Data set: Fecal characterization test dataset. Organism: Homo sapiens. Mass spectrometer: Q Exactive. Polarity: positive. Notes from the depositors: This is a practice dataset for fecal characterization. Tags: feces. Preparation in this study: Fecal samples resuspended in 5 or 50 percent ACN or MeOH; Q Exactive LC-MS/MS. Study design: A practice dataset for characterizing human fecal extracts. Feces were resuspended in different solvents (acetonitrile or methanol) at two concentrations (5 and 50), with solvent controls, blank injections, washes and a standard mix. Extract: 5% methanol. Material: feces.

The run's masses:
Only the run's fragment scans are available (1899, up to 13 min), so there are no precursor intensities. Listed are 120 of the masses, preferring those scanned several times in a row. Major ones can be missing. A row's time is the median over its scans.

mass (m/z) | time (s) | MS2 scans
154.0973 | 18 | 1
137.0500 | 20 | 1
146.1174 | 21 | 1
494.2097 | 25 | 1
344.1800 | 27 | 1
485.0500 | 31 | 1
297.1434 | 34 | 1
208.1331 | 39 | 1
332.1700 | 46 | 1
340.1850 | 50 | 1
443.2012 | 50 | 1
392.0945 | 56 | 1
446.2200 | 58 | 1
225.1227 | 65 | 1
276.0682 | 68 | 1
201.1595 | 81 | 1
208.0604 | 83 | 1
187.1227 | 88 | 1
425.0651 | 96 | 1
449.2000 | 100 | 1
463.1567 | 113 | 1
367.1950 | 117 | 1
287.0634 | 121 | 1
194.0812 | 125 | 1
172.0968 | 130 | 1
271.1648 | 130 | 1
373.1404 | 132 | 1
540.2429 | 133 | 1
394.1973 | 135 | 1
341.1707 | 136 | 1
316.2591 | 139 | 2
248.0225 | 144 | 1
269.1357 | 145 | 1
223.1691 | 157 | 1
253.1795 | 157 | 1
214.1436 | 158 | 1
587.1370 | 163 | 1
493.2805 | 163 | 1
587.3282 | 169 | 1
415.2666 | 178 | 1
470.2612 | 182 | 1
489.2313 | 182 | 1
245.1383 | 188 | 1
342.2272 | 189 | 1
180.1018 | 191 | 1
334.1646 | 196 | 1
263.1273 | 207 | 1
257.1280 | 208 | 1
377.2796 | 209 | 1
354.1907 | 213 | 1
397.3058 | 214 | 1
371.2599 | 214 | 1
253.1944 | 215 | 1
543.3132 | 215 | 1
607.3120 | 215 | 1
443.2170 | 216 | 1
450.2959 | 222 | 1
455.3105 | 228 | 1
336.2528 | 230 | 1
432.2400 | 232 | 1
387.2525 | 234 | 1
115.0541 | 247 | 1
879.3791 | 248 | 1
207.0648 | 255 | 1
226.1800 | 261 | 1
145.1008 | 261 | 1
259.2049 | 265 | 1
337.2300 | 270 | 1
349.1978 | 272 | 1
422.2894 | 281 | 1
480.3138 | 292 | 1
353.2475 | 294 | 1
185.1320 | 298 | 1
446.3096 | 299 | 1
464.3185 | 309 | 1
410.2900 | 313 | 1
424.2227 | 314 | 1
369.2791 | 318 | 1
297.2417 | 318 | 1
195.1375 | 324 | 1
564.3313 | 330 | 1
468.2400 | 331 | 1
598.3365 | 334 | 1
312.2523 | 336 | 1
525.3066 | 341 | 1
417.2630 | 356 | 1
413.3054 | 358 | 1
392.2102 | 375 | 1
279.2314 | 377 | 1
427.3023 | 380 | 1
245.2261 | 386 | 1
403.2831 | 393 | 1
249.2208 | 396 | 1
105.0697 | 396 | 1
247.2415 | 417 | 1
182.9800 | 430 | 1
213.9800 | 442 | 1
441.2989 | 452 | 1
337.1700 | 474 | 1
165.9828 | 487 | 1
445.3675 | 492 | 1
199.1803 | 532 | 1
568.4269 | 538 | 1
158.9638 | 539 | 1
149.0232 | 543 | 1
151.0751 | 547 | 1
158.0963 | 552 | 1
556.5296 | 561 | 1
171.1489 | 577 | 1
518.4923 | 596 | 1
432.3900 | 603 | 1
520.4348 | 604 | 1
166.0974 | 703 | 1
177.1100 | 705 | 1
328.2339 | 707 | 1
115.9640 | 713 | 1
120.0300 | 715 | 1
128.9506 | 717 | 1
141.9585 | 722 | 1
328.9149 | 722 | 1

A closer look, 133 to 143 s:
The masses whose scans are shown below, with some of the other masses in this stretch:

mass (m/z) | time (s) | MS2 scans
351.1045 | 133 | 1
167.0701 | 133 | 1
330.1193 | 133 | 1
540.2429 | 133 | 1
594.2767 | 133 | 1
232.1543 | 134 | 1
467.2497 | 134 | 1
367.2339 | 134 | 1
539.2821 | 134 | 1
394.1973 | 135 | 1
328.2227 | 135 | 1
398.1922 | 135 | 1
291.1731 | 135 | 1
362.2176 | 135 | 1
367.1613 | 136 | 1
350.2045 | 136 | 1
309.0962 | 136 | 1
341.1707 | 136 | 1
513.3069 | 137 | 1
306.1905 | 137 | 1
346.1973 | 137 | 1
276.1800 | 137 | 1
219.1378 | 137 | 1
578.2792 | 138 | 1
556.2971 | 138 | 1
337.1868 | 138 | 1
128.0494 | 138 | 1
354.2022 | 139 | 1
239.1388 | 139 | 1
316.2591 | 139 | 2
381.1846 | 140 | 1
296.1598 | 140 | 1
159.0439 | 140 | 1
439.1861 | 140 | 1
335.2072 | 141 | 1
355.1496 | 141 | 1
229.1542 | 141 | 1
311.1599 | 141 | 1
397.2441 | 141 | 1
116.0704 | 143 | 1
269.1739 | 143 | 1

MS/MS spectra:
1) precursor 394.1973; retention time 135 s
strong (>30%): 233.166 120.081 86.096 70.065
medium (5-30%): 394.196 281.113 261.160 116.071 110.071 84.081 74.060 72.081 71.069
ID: Tentatively Ile-Phe-Asp, CCC(C)C(N)C(=O)NC(Cc1ccccc1)C(=O)NC(CC(=O)O)C(=O)O or a related isomer (C19H27N3O6, [M+H]+). Estimated probability 0.51. Class: Carboxylic acids and derivatives.
Fragment ions:
  70.065 = C4H8N+
  72.081 = C4H10N+
  74.060 = C3H8NO+
  84.081 = C5H10N+
  86.096 = C5H12N+
  110.071 = C5H8N3+
  116.071 = C5H10NO2+
  120.081 = C8H10N+
  233.166 = C14H21N2O+
  261.160 = C15H21N2O2+
  281.113 = C13H17N2O5+
  394.196 = precursor

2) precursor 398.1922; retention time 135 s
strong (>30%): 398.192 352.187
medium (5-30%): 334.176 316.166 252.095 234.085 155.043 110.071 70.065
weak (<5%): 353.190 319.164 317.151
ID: Best ion formula, uncertain: C18H28N3O7+. Estimated probability 0.64.
Fragment ions:
  70.065 = C4H8N+
  110.071 = C5H8N3+
  316.166 = C17H22N3O3+
  334.176 = C17H24N3O4+ (CH2O2 + H2O lost)
  352.187 = C17H26N3O5+ (CH2O2 lost)
  398.192 = precursor

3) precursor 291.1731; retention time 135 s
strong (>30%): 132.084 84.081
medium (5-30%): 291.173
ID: Likely formula C13H26N2O3S ([M+H]+, ion C13H27N2O3S+). Estimated probability 1.00. Class: Carboxylic acids and derivatives.
Fragment ions:
  84.081 = C5H10N+
  132.084 = C6H14NS+
  291.173 = precursor

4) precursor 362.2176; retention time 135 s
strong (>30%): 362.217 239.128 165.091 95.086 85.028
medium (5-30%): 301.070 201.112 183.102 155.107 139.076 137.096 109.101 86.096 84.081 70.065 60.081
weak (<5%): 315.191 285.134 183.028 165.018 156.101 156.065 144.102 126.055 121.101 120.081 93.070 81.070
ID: [M+H]+ of CAR 10:1;O3, C17H31NO7. Estimated probability 0.97.
Fragment ions:
  60.081 = C3H10N+
  70.065 = C4H8N+
  81.070 = C6H9+
  84.081 = C5H10N+
  85.028 = C4H5O2+
  86.096 = C5H12N+
  93.070 = C7H9+
  95.086 = C7H11+
  109.101 = C8H13+
  120.081 = C8H10N+
  121.101 = C9H13+
  126.055 = C6H8NO2+
  137.096 = C9H13O+
  139.076 = C8H11O2+
  144.102 = C7H14NO2+
  155.107 = C9H15O2+
  156.065 = C7H10NO3+
  156.101 = C8H14NO2+
  165.018 = C8H5O4+
  165.091 = C10H13O2+
  183.028 = C8H7O5+
  183.102 = C10H15O3+
  201.112 = C10H17O4+
  362.217 = precursor

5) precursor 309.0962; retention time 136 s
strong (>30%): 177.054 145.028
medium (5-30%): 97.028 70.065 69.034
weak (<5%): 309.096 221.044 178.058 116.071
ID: Best ion formula, uncertain: C15H17O7+. Estimated probability 0.70.
Fragment ions:
  69.034 = C4H5O+
  97.028 = C5H5O2+
  145.028 = C9H5O2+
  177.054 = C10H9O3+
  221.044 = C11H9O5+ (C4H8O2 lost)
  309.096 = precursor
Structure candidates for C15H18O8 [M+H-H2O]+, most likely first:
  0.05 COc1cc(C=CC(=O)OC2OC(CO)C(O)C2O)ccc1O
  0.04 COc1cc(C=CC(=O)O)ccc1OC1OC(CO)C(O)C1O (in silico)
  0.04 5-O-(trans-feruloyl)-arabinofuranose, COc1cc(C=CC(=O)OCC2OC(O)C(O)C2O)ccc1O
  0.87 other

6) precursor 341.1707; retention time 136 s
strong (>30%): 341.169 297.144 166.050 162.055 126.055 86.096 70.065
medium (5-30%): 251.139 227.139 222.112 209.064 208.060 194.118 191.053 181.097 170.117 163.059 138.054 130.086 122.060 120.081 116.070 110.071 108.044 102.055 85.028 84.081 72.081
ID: Low-mass fragments fit 170.117 C9H16NO2+, 138.054 C7H8NO2+, 130.086 C6H12NO2+, 126.055 C6H8NO2+, 122.060 C7H8NO+, 120.081 C8H10N+, 116.070 C5H10NO2+, 110.071 C5H8N3+, 108.044 C6H6NO+, 102.055 C4H8NO2+, 86.096 C5H12N+, 85.028 C4H5O2+, 84.081 C5H10N+, 72.081 C4H10N+, 70.065 C4H8N+. Often a marker: 110.071 (histidine immonium), 86.096 (leucine or isoleucine immonium), 84.081 (lysine or pipecolate immonium); isomers are possible. Formula candidates: C16H25N2O6+, score 0.29. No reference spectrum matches.

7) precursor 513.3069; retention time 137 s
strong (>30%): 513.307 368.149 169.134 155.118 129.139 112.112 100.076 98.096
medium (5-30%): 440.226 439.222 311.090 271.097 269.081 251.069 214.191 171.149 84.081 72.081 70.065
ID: Low-mass fragments fit 171.149 C9H19N2O+, 169.134 C9H17N2O+, 155.118 C8H15N2O+, 129.139 C7H17N2+, 112.112 C7H14N+, 100.076 C5H10NO+, 98.096 C6H12N+, 84.081 C5H10N+, 72.081 C4H10N+, 70.065 C4H8N+. Often a marker: 84.081 (lysine or pipecolate immonium), 70.065 (proline immonium); isomers are possible. Formula candidates: C28H41N4O5+, score 0.12. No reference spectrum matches.

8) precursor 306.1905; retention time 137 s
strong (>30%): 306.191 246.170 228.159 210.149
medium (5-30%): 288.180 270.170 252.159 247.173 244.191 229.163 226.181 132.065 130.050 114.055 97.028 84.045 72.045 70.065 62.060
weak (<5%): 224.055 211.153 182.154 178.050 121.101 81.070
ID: Likely formula C14H27NO6 ([M+H]+, ion C14H28NO6+). Estimated probability 0.98.
Fragment ions:
  62.060 = C2H8NO+
  70.065 = C4H8N+
  72.045 = C3H6NO+
  81.070 = C6H9+
  84.045 = C4H6NO+
  97.028 = C5H5O2+
  114.055 = C5H8NO2+
  121.101 = C9H13+
  130.050 = C5H8NO3+
  132.065 = C5H10NO3+
  182.154 = C11H20NO+
  210.149 = C12H20NO2+
  226.181 = C13H24NO2+ (CH4O4 lost)
  228.159 = C12H22NO3+ (C2H6O3 lost)
  244.191 = C13H26NO3+ (CH2O3 lost)
  246.170 = C12H24NO4+ (C2H4O2 lost)
  252.159 = C14H22NO3+ (3 H2O lost)
  270.170 = C14H24NO4+ (2 H2O lost)
  288.180 = C14H26NO5+ (H2O lost)
  306.191 = precursor

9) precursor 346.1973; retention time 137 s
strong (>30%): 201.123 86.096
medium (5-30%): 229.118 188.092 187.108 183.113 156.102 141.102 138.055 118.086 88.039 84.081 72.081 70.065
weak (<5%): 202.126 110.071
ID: Likely formula C15H27N3O6 ([M+H]+, ion C15H28N3O6+). Estimated probability 0.96.
Fragment ions:
  70.065 = C4H8N+
  72.081 = C4H10N+
  84.081 = C5H10N+
  86.096 = C5H12N+
  88.039 = C3H6NO2+
  110.071 = C5H8N3+
  118.086 = C5H12NO2+
  138.055 = C7H8NO2+
  141.102 = C7H13N2O+
  156.102 = C8H14NO2+
  183.113 = C9H15N2O2+
  187.108 = C8H15N2O3+
  188.092 = C8H14NO4+
  201.123 = C9H17N2O3+
  229.118 = C10H17N2O4+
Structure candidates for C15H27N3O6 [M+H]+, most likely first:
  0.14 Leu-Asp-Val, CC(C)CC(N)C(=O)NC(CC(=O)O)C(=O)NC(C(=O)O)C(C)C
  0.13 Asp-Leu-Val, CC(C)CC(NC(=O)C(N)CC(=O)O)C(=O)NC(C(=O)O)C(C)C
  0.08 Asp-Ile-Val, CCC(C)C(NC(=O)C(N)CC(=O)O)C(=O)NC(C(=O)O)C(C)C
  0.05 Ile-Asp-Val, CCC(C)C(N)C(=O)NC(CC(=O)O)C(=O)NC(C(=O)O)C(C)C
  0.60 other

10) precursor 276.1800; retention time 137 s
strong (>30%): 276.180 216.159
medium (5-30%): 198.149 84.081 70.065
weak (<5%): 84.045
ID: Likely formula C13H25NO5 ([M+H]+, ion C13H26NO5+). Estimated probability 0.96.
Fragment ions:
  70.065 = C4H8N+
  84.045 = C4H6NO+
  84.081 = C5H10N+
  198.149 = C11H20NO2+ (C2H6O3 lost)
  216.159 = C11H22NO3+ (C2H4O2 lost)
  276.180 = precursor

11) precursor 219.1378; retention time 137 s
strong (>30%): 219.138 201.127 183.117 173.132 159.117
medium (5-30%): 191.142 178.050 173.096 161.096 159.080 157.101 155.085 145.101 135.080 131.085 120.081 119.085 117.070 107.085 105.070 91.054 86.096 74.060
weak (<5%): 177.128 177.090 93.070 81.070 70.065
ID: Level 4: C14H19O2+.
Fragment ions:
  81.070 = C6H9+
  91.054 = C7H7+
  93.070 = C7H9+
  105.070 = C8H9+
  107.085 = C8H11+
  117.070 = C9H9+
  119.085 = C9H11+
  131.085 = C10H11+ (C4H8O2 lost)
  135.080 = C9H11O+ (C5H8O lost)
  145.101 = C11H13+ (C3H6O2 lost)
  155.085 = C12H11+
  157.101 = C12H13+ (C2H6O2 lost)
  159.080 = C11H11O+ (C3H8O lost)
  159.117 = C12H15+ (C2H4O2 lost)
  161.096 = C11H13O+ (C3H6O lost)
  173.096 = C12H13O+ (C2H6O lost)
  173.132 = C13H17+ (CH2O2 lost)
  177.090 = C11H13O2+ (C3H6 lost)
  177.128 = C12H17O+ (C2H2O lost)
  183.117 = C14H15+ (2 H2O lost)
  191.142 = C13H19O+ (CO lost)
  201.127 = C14H17O+ (H2O lost)
  219.138 = precursor

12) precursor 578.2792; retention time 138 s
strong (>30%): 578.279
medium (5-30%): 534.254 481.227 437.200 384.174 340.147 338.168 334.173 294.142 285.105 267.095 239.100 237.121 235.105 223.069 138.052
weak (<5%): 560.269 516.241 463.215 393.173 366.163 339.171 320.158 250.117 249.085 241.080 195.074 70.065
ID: Likely formula C25H41N5O9 ([M+Na]+, ion C25H41N5NaO9+). Estimated probability 0.94.
Fragment ions:
  70.065 = C4H8N+
  138.052 = C5H9NNaO2+
  195.074 = C7H12N2NaO3+
  223.069 = C8H12N2NaO4+
  235.105 = C10H16N2NaO3+
  237.121 = C10H18N2NaO3+
  239.100 = C9H16N2NaO4+
  241.080 = C8H14N2NaO5+
  250.117 = C10H17N3NaO3+
  267.095 = C10H16N2NaO5+
  285.105 = C10H18N2NaO6+
  320.158 = C14H23N3NaO4+
  338.168 = C14H25N3NaO5+
  384.174 = C15H27N3NaO7+
  393.173 = C16H26N4NaO6+
  437.200 = C18H30N4NaO7+
  463.215 = C20H32N4NaO7+
  481.227 = C20H34N4NaO8+ (C5H7NO lost)
  560.269 = C25H39N5NaO8+ (H2O lost)
  578.279 = precursor

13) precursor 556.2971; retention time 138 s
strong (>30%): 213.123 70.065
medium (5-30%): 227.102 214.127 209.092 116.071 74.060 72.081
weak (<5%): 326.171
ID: Appears at about the same time as scan 12, and the two masses fit one molecule, C25H41N5O9, as [M+Na]+ there and [M+H]+ here. So this ion is probably C25H42N5O9+.
Fragment ions:
  70.065 = C4H8N+
  72.081 = C4H10N+
  74.060 = C3H8NO+
  116.071 = C5H10NO2+
  209.092 = C10H13N2O3+
  213.123 = C10H17N2O3+
  227.102 = C10H15N2O4+
  326.171 = C15H24N3O5+
Structure candidates for C25H41N5O9 [M+H]+, most likely first:
  0.20 CC(=O)NC(C(=O)NC(C(=O)NC(C(=O)N1CCCC1C(=O)N1CCCC1C(=O)O)C(C)C)C(C)O)C(C)O (in silico)
  0.80 other

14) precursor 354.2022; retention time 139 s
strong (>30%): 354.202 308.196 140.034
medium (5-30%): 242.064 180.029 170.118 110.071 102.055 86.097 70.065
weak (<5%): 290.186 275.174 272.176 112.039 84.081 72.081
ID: Losses from the precursor: CH2O2 to 308.196. Formula candidates: C17H28N3O5+, score 0.85. Top candidate: [M+H]+ of C17H27N3O5. Assuming C17H28N3O5+: fragments: 308.196 C16H26N3O3+, 290.186 C16H24N3O2+, 272.176 C16H22N3O+, 180.029 C8H6NO4+, 170.118 C9H16NO2+, 140.034 C6H6NO3+, 112.039 C5H6NO2+, 110.071 C5H8N3+, 102.055 C4H8NO2+, 86.097 C5H12N+, 84.081 C5H10N+, 72.081 C4H10N+, 70.065 C4H8N+. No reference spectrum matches.

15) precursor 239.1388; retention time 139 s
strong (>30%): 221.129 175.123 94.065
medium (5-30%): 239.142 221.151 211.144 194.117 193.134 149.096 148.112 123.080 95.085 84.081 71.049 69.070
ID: Likely formula C12H18N2O3 ([M+H]+, ion C12H19N2O3+). Estimated probability 0.70.
Fragment ions:
  69.070 = C5H9+
  71.049 = C4H7O+
  84.081 = C5H10N+
  94.065 = C6H8N+
  95.085 = C7H11+
  123.080 = C8H11O+
  148.112 = C10H14N+ (C2H5NO3 lost)
  149.096 = C10H13O+ (C2H6N2O2 lost)
  175.123 = C11H15N2+ (CH2O2 + H2O lost)
  193.134 = C11H17N2O+ (CH2O2 lost)
  194.117 = C11H16NO2+ (CH3NO lost)
  211.144 = C11H19N2O2+ (CO lost)
  221.129 = C12H17N2O2+ (H2O lost)

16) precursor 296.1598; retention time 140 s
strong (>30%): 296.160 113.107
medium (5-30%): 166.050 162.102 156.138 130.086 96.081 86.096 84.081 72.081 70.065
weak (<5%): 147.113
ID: Likely formula C14H21N3O4 ([M+H]+, ion C14H22N3O4+). Estimated probability 0.70.
Fragment ions:
  70.065 = C4H8N+
  72.081 = C4H10N+
  84.081 = C5H10N+
  86.096 = C5H12N+
  96.081 = C6H10N+
  113.107 = C6H13N2+
  130.086 = C6H12NO2+
  147.113 = C6H15N2O2+
  156.138 = C9H18NO+
  162.102 = C9H12N3+
  166.050 = C8H8NO3+
  296.160 = precursor

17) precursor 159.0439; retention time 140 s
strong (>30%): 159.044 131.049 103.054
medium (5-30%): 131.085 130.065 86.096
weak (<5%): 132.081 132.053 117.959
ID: The ion is C10H7O2+. This scan alone may not settle the call. Estimated probability 0.98.
Fragment ions:
  103.054 = C8H7+ (C2O2 lost)
  131.049 = C9H7O+ (CO lost)
  159.044 = precursor
Structure candidates for C10H6O2 [M+H]+, most likely first:
  0.19 1,2-Naphthoquinone, O=C1C=Cc2ccccc2C1=O
  0.07 1,4-Naphthoquinone, O=C1C=CC(=O)c2ccccc21
  0.05 3-methylideneindene-1,2-dione, C=C1C(=O)C(=O)c2ccccc21
  0.69 other

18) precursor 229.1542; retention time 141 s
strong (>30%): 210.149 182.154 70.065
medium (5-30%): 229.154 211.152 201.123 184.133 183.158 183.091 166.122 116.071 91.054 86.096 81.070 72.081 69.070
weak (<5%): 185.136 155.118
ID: Likely formula C11H20N2O3 ([M+H]+, ion C11H21N2O3+).

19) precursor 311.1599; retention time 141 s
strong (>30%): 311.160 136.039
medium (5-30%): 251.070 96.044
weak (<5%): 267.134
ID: Formula only (level 4): C15H22N2O5, [M+H]+.
Fragment ions:
  96.044 = C5H6NO+
  136.039 = C7H6NO2+
  267.134 = C13H19N2O4+ (C2H4O lost)
  311.160 = precursor

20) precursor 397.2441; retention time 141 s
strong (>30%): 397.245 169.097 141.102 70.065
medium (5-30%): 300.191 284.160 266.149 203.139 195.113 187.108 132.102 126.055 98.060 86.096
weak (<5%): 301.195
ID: Likely formula C19H32N4O5 ([M+H]+, ion C19H33N4O5+). Estimated probability 1.00.
Fragment ions:
  70.065 = C4H8N+
  86.096 = C5H12N+
  98.060 = C5H8NO+
  126.055 = C6H8NO2+
  132.102 = C6H14NO2+
  141.102 = C7H13N2O+
  169.097 = C8H13N2O2+
  187.108 = C8H15N2O3+
  195.113 = C10H15N2O2+
  203.139 = C9H19N2O3+
  266.149 = C13H20N3O3+
  284.160 = C13H22N3O4+
  300.191 = C14H26N3O4+ (C5H7NO lost)
  397.245 = precursor
Structure candidates for C19H32N4O5 [M+H]+, most likely first:
  0.06 CC(C)CC(NC(=O)C(C)NC(=O)C1CCCN1C(=O)C1CCCN1)C(=O)O (in silico)
  0.05 CCC(C)C(NC(=O)C(C)NC(=O)C1CCCN1C(=O)C1CCCN1)C(=O)O (in silico)
  0.89 other

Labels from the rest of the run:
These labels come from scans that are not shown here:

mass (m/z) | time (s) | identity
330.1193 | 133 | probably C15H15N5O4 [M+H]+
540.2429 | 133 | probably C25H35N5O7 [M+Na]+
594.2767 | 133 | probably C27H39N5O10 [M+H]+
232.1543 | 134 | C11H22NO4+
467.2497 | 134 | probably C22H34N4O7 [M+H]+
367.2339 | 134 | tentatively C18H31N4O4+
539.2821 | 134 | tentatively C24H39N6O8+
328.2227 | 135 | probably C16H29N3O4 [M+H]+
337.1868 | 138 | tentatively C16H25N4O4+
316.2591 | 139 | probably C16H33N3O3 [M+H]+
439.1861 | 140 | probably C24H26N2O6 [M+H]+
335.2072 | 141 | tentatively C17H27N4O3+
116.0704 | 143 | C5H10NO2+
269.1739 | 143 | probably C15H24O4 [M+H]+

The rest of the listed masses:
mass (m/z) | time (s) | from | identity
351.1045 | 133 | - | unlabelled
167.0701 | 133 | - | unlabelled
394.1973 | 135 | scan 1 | tentatively Ile-Phe-Asp or an isomer, C19H27N3O6 [M+H]+
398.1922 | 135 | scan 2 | tentatively C18H28N3O7+
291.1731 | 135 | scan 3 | probably C13H26N2O3S [M+H]+
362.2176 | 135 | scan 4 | CAR 10:1;O3, C17H31NO7 [M+H]+
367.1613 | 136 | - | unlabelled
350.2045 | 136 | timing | probably [M+Na]+ of the molecule that gives 328.2227 (C16H29N3O4)
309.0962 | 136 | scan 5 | tentatively C15H17O7+
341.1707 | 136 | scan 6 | unlabelled
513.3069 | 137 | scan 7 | unlabelled
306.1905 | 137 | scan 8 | probably C14H27NO6 [M+H]+
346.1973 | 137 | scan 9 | probably C15H27N3O6 [M+H]+
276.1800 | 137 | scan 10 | probably C13H25NO5 [M+H]+
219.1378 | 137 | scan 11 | C14H19O2+
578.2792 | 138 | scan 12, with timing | probably [M+Na]+ of the molecule that gives 556.2971 (C25H41N5O9)
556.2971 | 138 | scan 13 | probably C25H41N5O9 [M+H]+
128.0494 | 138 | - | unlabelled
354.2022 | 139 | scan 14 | unlabelled
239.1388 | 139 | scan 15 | probably C12H18N2O3 [M+H]+
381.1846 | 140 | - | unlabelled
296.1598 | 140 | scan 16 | probably C14H21N3O4 [M+H]+
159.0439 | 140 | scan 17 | probably C10H7O2+
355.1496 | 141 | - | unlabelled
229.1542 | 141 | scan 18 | probably C11H20N2O3 [M+H]+
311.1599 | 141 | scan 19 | probably C15H22N2O5 [M+H]+
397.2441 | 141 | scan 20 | probably C19H32N4O5 [M+H]+

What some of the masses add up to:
- At 135 s, 2 masses probably come from one molecule, C16H29N3O4: 328.2227 [M+H]+ and 350.2045 [M+Na]+.
- At 138 s, 2 masses probably come from one molecule, C25H41N5O9: 556.2971 [M+H]+ and 578.2792 [M+Na]+.